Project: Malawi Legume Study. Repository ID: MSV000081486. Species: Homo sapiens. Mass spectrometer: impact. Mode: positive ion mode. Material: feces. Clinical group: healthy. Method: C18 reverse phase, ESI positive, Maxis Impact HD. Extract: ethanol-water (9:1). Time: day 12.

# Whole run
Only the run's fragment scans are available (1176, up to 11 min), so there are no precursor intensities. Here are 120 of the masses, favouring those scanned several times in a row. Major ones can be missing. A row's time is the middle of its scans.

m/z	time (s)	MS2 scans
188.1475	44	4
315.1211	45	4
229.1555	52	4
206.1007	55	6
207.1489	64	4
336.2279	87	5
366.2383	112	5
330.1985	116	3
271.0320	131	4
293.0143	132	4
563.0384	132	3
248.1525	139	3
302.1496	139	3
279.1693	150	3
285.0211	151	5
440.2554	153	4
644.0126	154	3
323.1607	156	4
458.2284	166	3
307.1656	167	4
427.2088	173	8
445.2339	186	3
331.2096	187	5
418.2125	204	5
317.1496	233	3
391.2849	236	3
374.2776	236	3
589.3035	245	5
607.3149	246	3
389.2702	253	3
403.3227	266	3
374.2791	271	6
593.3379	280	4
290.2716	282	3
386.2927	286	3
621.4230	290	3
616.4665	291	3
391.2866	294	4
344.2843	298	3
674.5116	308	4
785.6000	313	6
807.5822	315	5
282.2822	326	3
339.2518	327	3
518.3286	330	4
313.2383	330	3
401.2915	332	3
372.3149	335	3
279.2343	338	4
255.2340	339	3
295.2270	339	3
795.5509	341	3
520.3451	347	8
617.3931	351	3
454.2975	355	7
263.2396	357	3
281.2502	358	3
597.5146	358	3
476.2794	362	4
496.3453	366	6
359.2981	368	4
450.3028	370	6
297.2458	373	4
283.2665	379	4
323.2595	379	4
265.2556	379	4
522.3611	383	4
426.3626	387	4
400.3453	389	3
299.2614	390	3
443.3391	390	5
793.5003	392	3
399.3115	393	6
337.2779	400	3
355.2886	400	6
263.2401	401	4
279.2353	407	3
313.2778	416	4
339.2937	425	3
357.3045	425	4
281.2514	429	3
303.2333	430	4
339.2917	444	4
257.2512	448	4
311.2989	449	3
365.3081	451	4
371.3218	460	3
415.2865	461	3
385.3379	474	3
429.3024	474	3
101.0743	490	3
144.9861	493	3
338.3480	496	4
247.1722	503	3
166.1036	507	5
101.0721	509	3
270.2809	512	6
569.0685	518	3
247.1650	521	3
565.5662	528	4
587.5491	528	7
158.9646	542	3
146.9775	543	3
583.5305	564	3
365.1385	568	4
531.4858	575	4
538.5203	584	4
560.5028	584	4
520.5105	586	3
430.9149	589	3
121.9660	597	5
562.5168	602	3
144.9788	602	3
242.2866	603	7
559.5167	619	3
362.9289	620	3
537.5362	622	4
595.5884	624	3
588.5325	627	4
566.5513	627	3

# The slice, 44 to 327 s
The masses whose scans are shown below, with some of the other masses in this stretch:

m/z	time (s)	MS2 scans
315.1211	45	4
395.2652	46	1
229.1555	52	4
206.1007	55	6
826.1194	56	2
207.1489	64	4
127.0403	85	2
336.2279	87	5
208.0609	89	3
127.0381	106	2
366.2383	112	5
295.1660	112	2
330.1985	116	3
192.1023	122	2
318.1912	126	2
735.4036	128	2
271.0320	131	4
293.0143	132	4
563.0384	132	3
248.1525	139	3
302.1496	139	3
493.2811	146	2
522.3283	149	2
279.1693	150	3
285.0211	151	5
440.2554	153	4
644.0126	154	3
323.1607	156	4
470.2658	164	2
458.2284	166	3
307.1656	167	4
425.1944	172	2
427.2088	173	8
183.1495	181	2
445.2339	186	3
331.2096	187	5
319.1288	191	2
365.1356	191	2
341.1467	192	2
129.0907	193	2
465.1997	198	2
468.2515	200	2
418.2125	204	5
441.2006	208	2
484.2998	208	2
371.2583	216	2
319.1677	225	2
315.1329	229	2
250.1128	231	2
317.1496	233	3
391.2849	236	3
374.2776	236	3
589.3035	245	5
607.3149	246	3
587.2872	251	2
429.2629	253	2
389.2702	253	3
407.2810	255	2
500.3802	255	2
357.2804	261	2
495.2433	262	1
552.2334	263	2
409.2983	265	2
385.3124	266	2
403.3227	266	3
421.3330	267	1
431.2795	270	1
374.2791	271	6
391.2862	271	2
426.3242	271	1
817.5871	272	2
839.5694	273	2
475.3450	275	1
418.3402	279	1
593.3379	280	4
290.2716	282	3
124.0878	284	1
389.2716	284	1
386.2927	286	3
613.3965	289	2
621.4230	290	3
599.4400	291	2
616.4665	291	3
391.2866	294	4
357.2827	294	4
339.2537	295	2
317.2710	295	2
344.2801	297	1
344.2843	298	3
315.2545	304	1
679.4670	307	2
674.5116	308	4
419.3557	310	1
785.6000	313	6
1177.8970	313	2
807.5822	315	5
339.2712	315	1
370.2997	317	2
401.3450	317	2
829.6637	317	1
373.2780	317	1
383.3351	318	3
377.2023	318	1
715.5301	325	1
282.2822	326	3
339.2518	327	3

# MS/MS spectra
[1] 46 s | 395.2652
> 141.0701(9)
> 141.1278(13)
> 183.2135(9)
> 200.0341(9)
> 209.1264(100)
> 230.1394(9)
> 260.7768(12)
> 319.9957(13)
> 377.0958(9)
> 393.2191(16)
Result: Tentative composition C20H35N4O4+.

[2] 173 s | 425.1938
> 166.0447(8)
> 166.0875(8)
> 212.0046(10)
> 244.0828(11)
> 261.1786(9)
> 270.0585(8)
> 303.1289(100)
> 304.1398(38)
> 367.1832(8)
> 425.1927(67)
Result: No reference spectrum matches. No formula scored well.

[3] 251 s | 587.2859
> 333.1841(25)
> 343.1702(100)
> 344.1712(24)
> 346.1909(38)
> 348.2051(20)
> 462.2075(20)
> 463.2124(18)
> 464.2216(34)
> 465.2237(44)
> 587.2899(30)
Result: Fragment formulas: 465.2237 C28H33O6+, 343.1702 C24H23O2+. C33H39N4O6+; most likely C33H38N4O6 as [M+H]+. No structure assigned. Class: Tetrapyrroles and derivatives.
Possible structures for C33H38N4O6 [M+H]+ (probability):
C=CC1=C(C)C(Cc2[nH]c(C=c3[nH]c(=CC4=NC(=O)C(C)C4=CC)c(C)c3CCC(=O)O)c(CCC(=O)O)c2C)NC1=O, p=45%
something else, p=55%

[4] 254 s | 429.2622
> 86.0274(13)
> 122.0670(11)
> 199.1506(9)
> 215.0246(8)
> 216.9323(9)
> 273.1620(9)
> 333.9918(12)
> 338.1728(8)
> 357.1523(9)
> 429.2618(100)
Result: Tentative composition C24H38NaO5+. This scan alone may not settle the call.

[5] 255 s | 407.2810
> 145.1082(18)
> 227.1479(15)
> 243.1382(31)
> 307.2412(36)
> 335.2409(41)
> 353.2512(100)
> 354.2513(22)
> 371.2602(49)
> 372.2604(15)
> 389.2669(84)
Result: C24H39O5+; most likely C24H38O5 as [M+H]+. No structure assigned.

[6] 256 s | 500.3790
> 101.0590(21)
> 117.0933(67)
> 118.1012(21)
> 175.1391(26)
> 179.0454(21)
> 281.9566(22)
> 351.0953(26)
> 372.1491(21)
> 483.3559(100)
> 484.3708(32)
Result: The ion is C24H54NO9+. This scan alone may not settle the call. Much of the strong signal is not assigned to this ion.

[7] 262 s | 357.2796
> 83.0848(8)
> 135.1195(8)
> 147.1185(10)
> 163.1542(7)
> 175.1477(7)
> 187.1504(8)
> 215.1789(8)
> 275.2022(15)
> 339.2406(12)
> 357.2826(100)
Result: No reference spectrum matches. No formula scored well. Low-mass fragments fit 163.1542 C6H19N4O+, 83.0848 C6H11+.

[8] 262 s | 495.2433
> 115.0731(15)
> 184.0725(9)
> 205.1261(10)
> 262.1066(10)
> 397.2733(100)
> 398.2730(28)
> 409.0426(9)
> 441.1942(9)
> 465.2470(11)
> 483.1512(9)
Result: Tentative composition C24H40NaO7S+. This scan alone may not settle the call.
Possible structures for C24H40O7S [M+Na]+ (probability):
CC(CCC(=O)O)C1CCC2C3CCC4CC(OS(=O)(=O)O)CCC4(C)C3CC(O)C12C, p=16%
Chenodeoxycholic acid sulfate, CC(CCC(=O)O)C1CCC2C3C(OS(=O)(=O)O)CC4CC(O)CCC4(C)C3CCC12C, p=4%
deoxycholic acid 12-sulfate, CC(CCC(=O)O)C1CCC2C3CCC4CC(O)CCC4(C)C3CC(OS(=O)(=O)O)C12C, p=3%
something else, p=77%

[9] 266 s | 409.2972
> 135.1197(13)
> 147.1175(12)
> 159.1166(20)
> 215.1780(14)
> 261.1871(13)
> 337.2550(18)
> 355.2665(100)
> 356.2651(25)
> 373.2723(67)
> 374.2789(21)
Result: The ion is C24H41O5+.

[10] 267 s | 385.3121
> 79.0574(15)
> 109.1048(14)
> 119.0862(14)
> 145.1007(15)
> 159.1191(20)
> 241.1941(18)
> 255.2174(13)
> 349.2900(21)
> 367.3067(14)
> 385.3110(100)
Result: Tentative composition C26H41O2+. This scan alone may not settle the call.

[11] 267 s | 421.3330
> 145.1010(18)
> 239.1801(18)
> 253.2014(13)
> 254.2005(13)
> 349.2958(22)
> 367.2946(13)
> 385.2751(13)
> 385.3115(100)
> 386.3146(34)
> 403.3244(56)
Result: Tentative composition C26H45O4+.

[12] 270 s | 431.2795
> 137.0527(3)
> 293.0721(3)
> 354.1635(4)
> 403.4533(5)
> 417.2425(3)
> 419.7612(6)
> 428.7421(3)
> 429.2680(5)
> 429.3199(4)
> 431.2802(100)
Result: Tentative composition C24H40NaO5+. This scan alone may not settle the call.

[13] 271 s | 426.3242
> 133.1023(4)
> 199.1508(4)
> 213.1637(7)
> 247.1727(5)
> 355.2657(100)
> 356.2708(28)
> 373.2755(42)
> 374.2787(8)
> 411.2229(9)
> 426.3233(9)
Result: Assigned ions: 373.2755 C24H37O3+, 355.2657 C24H35O2+, 213.1637 C16H21+, 133.1023 C10H13+. [M+NH4]+ of C24H40O5: cholic acid, CC(CCC(=O)O)C1CCC2C3C(O)CC4CC(O)CCC4(C)C3CC(O)C12C, or an isomer much like it.
Possible structures for C24H40O5 [M+NH4]+ (probability):
cholic acid, CC(CCC(=O)O)C1CCC2C3C(O)CC4CC(O)CCC4(C)C3CC(O)C12C, p=44%
Muricholic acid, CC(CCC(=O)O)C1CCC2C3C(O)C(O)C4CC(O)CCC4(C)C3CCC12C, p=10%
CC(CCC(=O)O)C1C(O)CC2C3C(O)CC4CCCCC4(C)C3CC(O)C21C, p=7%
CC(CCC(=O)O)C1CC(O)C2C3CCC4CC(O)CCC4(C)C3C(O)CC12C, p=5%
1,3,12-Trihydroxycholan-24-oic acid, CC(CCC(=O)O)C1CCC2C3CCC4CC(O)CC(O)C4(C)C3CC(O)C12C, p=4%
something else, p=30%

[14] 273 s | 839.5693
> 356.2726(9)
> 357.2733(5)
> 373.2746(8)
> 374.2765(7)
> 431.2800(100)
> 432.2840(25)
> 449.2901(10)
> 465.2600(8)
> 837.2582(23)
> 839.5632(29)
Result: Appears at about the same time as scan 13, and together they fit one molecule, C24H40O5, as [M+NH4]+ there and [2M+Na]+ here. The ion is then C48H80NaO10+.

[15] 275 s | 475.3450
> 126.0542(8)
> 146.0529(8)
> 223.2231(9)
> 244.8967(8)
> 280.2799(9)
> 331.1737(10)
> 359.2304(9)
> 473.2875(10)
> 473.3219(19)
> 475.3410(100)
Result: Tentative composition C29H47O5+. This scan alone may not settle the call.

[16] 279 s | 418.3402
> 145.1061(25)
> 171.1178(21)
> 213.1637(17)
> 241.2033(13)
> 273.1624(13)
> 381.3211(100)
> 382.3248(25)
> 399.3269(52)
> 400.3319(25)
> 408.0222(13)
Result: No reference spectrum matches. No formula scored well. Low-mass fragments fit 171.1178 C13H15+.

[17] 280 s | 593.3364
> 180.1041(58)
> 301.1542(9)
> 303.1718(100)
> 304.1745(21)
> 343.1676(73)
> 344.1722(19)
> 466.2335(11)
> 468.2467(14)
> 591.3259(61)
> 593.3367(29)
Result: Fragment formulas: 468.2467 C26H34N3O5+, 466.2335 C26H32N3O5+, 303.1718 C17H23N2O3+. [M+H]+ of C33H44N4O6; best candidate, uncertain: Urobilinogen, CCC1=C(C)C(Cc2[nH]c(Cc3[nH]c(CC4NC(=O)C(C)=C4CC)c(C)c3CCC(=O)O)c(CCC(=O)O)c2C)NC1=O.
Possible structures for C33H44N4O6 [M+H]+ (probability):
Urobilinogen, CCC1=C(C)C(Cc2[nH]c(Cc3[nH]c(CC4NC(=O)C(C)=C4CC)c(C)c3CCC(=O)O)c(CCC(=O)O)c2C)NC1=O, p=60%
CCC1=C(C)C(Cc2[nH]c(Cc3[nH]c(CC4NC(=O)C(CC)=C4C)c(C)c3CCC(=O)O)c(CCC(=O)O)c2C)NC1=O, p=5%
something else, p=35%

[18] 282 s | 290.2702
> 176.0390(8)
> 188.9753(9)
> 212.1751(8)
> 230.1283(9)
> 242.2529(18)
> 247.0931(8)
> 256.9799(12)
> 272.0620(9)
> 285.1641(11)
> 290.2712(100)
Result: Tentative composition C16H36NO3+. This scan alone may not settle the call.

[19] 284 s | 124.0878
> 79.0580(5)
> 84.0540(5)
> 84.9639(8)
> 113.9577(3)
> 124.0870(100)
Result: Tentative composition C6H10N3+. This scan alone may not settle the call.

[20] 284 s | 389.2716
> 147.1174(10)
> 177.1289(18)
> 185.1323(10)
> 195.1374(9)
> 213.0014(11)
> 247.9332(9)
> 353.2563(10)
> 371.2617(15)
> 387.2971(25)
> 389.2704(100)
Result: Tentative composition C24H37O4+. This scan alone may not settle the call.

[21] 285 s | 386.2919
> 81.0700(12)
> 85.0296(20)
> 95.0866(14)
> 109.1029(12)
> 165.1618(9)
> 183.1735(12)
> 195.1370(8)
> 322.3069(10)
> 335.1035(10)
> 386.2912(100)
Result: Tentative composition C21H40NO5+. This scan alone may not settle the call.

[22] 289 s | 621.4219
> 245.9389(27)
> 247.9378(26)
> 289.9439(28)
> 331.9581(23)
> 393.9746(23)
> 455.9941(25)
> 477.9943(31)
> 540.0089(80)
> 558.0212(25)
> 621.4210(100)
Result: Tentative composition C30H62NaO11+. This ion alone may not settle the call. Much of the strong signal is not assigned to this ion.

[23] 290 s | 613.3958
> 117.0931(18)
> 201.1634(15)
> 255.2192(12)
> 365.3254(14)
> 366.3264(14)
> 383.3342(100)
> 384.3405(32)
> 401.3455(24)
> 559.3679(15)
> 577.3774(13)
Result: The ion is C33H57O10+. This scan alone may not settle the call.

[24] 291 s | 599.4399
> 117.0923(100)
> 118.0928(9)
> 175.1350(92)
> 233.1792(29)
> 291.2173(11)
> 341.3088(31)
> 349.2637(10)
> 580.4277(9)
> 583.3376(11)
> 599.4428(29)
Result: [M+H]+ of C30H62O11; best candidate, uncertain: PPG (10), CC(O)COC(C)COC(C)COC(C)COC(C)COC(C)COC(C)COC(C)COC(C)COC(C)CO.

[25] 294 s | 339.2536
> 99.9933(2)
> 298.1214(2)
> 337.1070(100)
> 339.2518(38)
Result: Tentative composition C18H36NaO4+. This scan alone may not settle the call. Much of the strong signal is not assigned to this ion.

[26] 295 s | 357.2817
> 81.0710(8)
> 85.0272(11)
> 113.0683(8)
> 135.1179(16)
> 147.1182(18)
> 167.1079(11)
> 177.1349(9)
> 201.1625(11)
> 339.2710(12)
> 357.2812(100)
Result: Tentative composition C24H37O2+. This scan alone may not settle the call.

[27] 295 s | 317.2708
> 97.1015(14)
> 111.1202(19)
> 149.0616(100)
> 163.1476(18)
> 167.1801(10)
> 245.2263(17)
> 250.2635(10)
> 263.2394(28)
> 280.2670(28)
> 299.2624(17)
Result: The ion is C18H37O4+. This scan alone may not settle the call. Much of the strong signal is not assigned to this ion.

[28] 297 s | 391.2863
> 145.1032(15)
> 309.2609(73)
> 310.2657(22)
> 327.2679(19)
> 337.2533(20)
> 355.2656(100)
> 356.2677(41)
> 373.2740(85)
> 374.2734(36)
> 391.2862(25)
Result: The ion is C24H39O4+. This scan alone may not settle the call.

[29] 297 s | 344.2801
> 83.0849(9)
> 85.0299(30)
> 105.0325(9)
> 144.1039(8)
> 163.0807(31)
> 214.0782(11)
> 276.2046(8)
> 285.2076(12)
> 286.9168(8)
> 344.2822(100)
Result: Fragment formulas: 285.2076 C16H29O4+, 105.0325 C7H5O+, 83.0849 C6H11+. Tentative composition C19H38NO4+.

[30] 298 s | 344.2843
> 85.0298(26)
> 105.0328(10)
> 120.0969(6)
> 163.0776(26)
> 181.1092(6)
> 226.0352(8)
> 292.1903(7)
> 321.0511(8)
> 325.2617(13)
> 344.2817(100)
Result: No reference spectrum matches. No formula scored well.

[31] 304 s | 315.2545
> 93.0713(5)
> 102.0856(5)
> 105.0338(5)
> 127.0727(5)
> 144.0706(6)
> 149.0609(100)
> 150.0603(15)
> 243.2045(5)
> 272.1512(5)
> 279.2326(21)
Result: The ion is C18H35O4+. This scan alone may not settle the call.

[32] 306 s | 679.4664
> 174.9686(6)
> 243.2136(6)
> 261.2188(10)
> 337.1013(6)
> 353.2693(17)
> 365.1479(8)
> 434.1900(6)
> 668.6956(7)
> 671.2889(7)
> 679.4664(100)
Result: Tentative composition C33H68NaO12+. This ion alone may not settle the call.

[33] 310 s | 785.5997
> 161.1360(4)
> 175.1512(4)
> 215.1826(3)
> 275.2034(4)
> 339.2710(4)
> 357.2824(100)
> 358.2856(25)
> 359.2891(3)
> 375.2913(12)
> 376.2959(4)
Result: Tentative composition C48H81O8+. This scan alone may not settle the call. Much of the strong signal is not assigned to this ion.

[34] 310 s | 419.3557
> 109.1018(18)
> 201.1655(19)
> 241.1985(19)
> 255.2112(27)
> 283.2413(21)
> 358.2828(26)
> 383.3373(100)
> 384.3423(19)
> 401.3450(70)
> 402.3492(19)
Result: Assigned ions: 401.3450 C24H49O2S+, 383.3373 C24H47OS+, 109.1018 C8H13+. Tentative composition C24H51O3S+.
Possible structures for C24H50O3S [M+H]+ (probability):
1-(2-hydroxydodecylsulfinyl)dodecan-2-ol, CCCCCCCCCCC(O)CS(=O)CC(O)CCCCCCCCCC, p=7%
1-(3-hydroxydodecylsulfinyl)dodecan-3-ol, CCCCCCCCCC(O)CCS(=O)CCC(O)CCCCCCCCC, p=3%
something else, p=90%

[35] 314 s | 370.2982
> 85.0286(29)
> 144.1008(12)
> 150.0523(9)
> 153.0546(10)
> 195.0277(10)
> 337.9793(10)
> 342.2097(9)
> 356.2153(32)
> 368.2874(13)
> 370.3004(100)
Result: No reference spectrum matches. No formula scored well. Low-mass fragments fit 85.0286 C4H5O2+.

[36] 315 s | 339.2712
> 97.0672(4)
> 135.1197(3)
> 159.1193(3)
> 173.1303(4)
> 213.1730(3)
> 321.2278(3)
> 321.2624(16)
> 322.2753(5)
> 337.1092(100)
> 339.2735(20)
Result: Tentative composition C24H35O+. This scan alone may not settle the call. Much of the strong signal is not assigned to this ion.

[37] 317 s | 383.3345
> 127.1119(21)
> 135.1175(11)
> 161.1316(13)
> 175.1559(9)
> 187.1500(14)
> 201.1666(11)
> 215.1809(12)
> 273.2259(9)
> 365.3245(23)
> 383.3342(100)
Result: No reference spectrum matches. No formula scored well. Precursor loses H2O to 365.3245. Low-mass fragments fit 135.1175 C10H15+.

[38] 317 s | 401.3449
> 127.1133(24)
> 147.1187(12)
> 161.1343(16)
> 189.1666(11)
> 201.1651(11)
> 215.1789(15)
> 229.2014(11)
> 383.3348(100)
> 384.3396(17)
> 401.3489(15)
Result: The ion is C27H45O2+. This scan alone may not settle the call.

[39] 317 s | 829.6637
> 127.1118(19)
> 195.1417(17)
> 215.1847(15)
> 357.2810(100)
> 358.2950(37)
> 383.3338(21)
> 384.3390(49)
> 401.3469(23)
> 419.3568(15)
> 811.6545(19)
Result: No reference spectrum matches. No formula scored well. Precursor loses H2O to 811.6545.

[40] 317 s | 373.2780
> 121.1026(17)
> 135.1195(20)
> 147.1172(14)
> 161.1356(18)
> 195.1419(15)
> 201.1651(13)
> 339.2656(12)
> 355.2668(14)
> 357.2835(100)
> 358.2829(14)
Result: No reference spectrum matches. Formula candidates: C21H41O3S+, score 0.55. Assuming C21H41O3S+: fragments: 355.2668 C21H39O2S+, 201.1651 C15H21+, 161.1356 C9H21S+, 147.1172 C11H15+. Precursor loses H2O to 355.2668.

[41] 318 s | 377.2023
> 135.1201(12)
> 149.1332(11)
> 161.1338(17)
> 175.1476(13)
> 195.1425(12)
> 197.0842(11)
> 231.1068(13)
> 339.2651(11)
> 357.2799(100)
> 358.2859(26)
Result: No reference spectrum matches. No formula scored well. Low-mass fragments fit 161.1338 C12H17+, 149.1332 C11H17+.

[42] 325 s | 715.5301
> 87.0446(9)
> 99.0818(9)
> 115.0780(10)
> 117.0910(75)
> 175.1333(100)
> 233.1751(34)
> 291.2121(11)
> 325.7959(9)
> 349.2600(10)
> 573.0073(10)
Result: Tentative composition C36H71N6O8+. This spectrum alone may not be enough to confirm it.
Possible structures for C36H70N6O8 [M+H]+ (probability):
CC(C)CCCCCCCCCC(=O)N(O)CCCCCNC(=O)CCC(=O)N(O)CCCCCNC(=O)CCC(=O)N(O)CCCCCN, p=13%
CCCCCCCCCCCCC(=O)N(O)CCCCCNC(=O)CCC(=O)N(O)CCCCCNC(=O)CCC(=O)N(O)CCCCCN, p=7%
something else, p=80%

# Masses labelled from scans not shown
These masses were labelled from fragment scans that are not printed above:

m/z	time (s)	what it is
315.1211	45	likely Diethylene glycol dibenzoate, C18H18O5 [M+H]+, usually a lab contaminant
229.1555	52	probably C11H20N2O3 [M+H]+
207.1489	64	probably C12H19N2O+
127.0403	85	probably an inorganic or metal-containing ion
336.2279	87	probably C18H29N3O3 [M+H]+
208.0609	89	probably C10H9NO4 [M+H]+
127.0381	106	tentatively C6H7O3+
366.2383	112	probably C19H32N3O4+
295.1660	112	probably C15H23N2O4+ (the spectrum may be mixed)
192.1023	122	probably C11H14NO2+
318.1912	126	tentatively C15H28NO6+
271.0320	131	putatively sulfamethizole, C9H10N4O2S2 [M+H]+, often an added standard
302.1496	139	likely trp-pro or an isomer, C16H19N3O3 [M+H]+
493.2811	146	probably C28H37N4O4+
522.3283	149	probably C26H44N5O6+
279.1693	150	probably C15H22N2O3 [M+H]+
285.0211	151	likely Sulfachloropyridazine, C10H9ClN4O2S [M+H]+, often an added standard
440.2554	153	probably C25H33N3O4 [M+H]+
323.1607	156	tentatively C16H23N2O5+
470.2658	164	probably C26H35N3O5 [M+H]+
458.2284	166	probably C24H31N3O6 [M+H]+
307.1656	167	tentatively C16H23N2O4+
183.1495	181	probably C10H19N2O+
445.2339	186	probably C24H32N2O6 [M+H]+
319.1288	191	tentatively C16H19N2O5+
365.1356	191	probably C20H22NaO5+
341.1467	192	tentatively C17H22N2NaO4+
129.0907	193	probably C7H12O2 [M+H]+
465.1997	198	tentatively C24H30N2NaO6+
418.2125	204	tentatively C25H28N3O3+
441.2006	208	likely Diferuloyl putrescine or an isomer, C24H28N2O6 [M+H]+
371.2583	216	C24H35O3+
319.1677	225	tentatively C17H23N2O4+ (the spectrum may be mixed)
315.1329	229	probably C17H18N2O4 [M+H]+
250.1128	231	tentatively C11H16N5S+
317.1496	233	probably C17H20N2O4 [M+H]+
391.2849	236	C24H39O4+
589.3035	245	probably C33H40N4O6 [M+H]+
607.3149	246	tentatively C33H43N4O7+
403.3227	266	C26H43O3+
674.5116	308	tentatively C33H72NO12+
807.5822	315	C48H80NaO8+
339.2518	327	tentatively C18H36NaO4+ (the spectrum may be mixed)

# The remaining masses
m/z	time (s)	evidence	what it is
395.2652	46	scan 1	tentatively C20H35N4O4+
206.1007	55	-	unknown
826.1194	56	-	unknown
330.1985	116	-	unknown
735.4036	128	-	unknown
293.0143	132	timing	probably [M+Na]+ of the molecule that gives 271.0320 (putatively sulfamethizole), often an added standard
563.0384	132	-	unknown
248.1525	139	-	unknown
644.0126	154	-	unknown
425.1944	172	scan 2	unknown
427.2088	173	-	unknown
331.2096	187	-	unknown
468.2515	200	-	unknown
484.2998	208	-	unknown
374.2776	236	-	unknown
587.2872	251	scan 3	probably C33H38N4O6 [M+H]+
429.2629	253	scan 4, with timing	probably [M+Na]+ of the molecule that gives 407.2810 (C24H38O5)
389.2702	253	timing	probably [M+H-H2O]+ of the molecule that gives 407.2810 (C24H38O5)
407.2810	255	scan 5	probably C24H38O5 [M+H]+
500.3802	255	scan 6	probably C24H54NO9+ (the spectrum may be mixed)
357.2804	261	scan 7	unknown
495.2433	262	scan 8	tentatively C24H40NaO7S+
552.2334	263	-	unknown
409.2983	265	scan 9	C24H41O5+
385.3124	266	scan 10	tentatively C26H41O2+
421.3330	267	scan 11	tentatively C26H45O4+
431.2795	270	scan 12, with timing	probably [M+Na]+ of the molecule that gives 426.3242 (cholic acid or an isomer)
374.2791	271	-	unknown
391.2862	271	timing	probably [M+H-H2O]+ of the molecule that gives 426.3242 (cholic acid or an isomer)
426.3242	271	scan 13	cholic acid or an isomer, C24H40O5 [M+NH4]+
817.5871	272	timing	probably [2M+H]+ of the molecule that gives 426.3242 (cholic acid or an isomer)
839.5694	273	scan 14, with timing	probably [2M+Na]+ of the molecule that gives 426.3242 (cholic acid or an isomer)
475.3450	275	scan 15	tentatively C29H47O5+
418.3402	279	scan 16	unknown
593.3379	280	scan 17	tentatively Urobilinogen, C33H44N4O6 [M+H]+
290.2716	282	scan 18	tentatively C16H36NO3+
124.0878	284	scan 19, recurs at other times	tentatively C6H10N3+ (perhaps background, or a peak's tail)
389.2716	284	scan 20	tentatively C24H37O4+
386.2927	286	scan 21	tentatively C21H40NO5+
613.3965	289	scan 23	probably C33H57O10+
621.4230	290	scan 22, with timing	probably [M+Na]+ of the molecule that gives 599.4400 (tentatively PPG (10)), usually a lab contaminant
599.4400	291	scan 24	tentatively PPG (10), C30H62O11 [M+H]+, usually a lab contaminant
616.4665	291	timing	probably [M+NH4]+ of the molecule that gives 599.4400 (tentatively PPG (10)), usually a lab contaminant
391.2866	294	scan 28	probably C24H39O4+
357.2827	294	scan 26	tentatively C24H37O2+
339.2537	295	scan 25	tentatively C18H36NaO4+ (the spectrum may be mixed)
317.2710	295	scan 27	probably C18H37O4+ (the spectrum may be mixed)
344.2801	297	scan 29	tentatively C19H38NO4+
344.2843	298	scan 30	unknown
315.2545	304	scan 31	probably C18H35O4+
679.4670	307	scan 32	tentatively C33H68NaO12+
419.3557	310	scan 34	tentatively C24H51O3S+
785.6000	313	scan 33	tentatively C48H81O8+ (the spectrum may be mixed)
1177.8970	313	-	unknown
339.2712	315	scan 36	tentatively C24H35O+ (the spectrum may be mixed)
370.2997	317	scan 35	unknown
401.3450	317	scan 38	probably C27H45O2+
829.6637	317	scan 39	unknown
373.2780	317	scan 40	unknown
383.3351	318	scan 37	unknown
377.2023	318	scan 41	unknown
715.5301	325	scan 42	tentatively C36H71N6O8+
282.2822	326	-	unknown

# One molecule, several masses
- At 131 s, 2 masses probably come from one molecule, putatively sulfamethizole (C9H10N4O2S2), often an added standard: 271.0320 [M+H]+ and 293.0143 [M+Na]+.
- At 255 s, 3 masses probably come from one molecule, C24H38O5: 407.2810 [M+H]+, 429.2629 [M+Na]+ and 389.2702 [M+H-H2O]+.
- At 271 s, 5 masses probably come from one molecule, cholic acid or an isomer (C24H40O5): 426.3242 [M+NH4]+, 431.2795 [M+Na]+, 391.2862 [M+H-H2O]+, 817.5871 [2M+H]+ and 839.5694 [2M+Na]+.
- At 291 s, 3 masses probably come from one molecule, tentatively PPG (10) (C30H62O11), usually a lab contaminant: 599.4400 [M+H]+, 621.4230 [M+Na]+ and 616.4665 [M+NH4]+.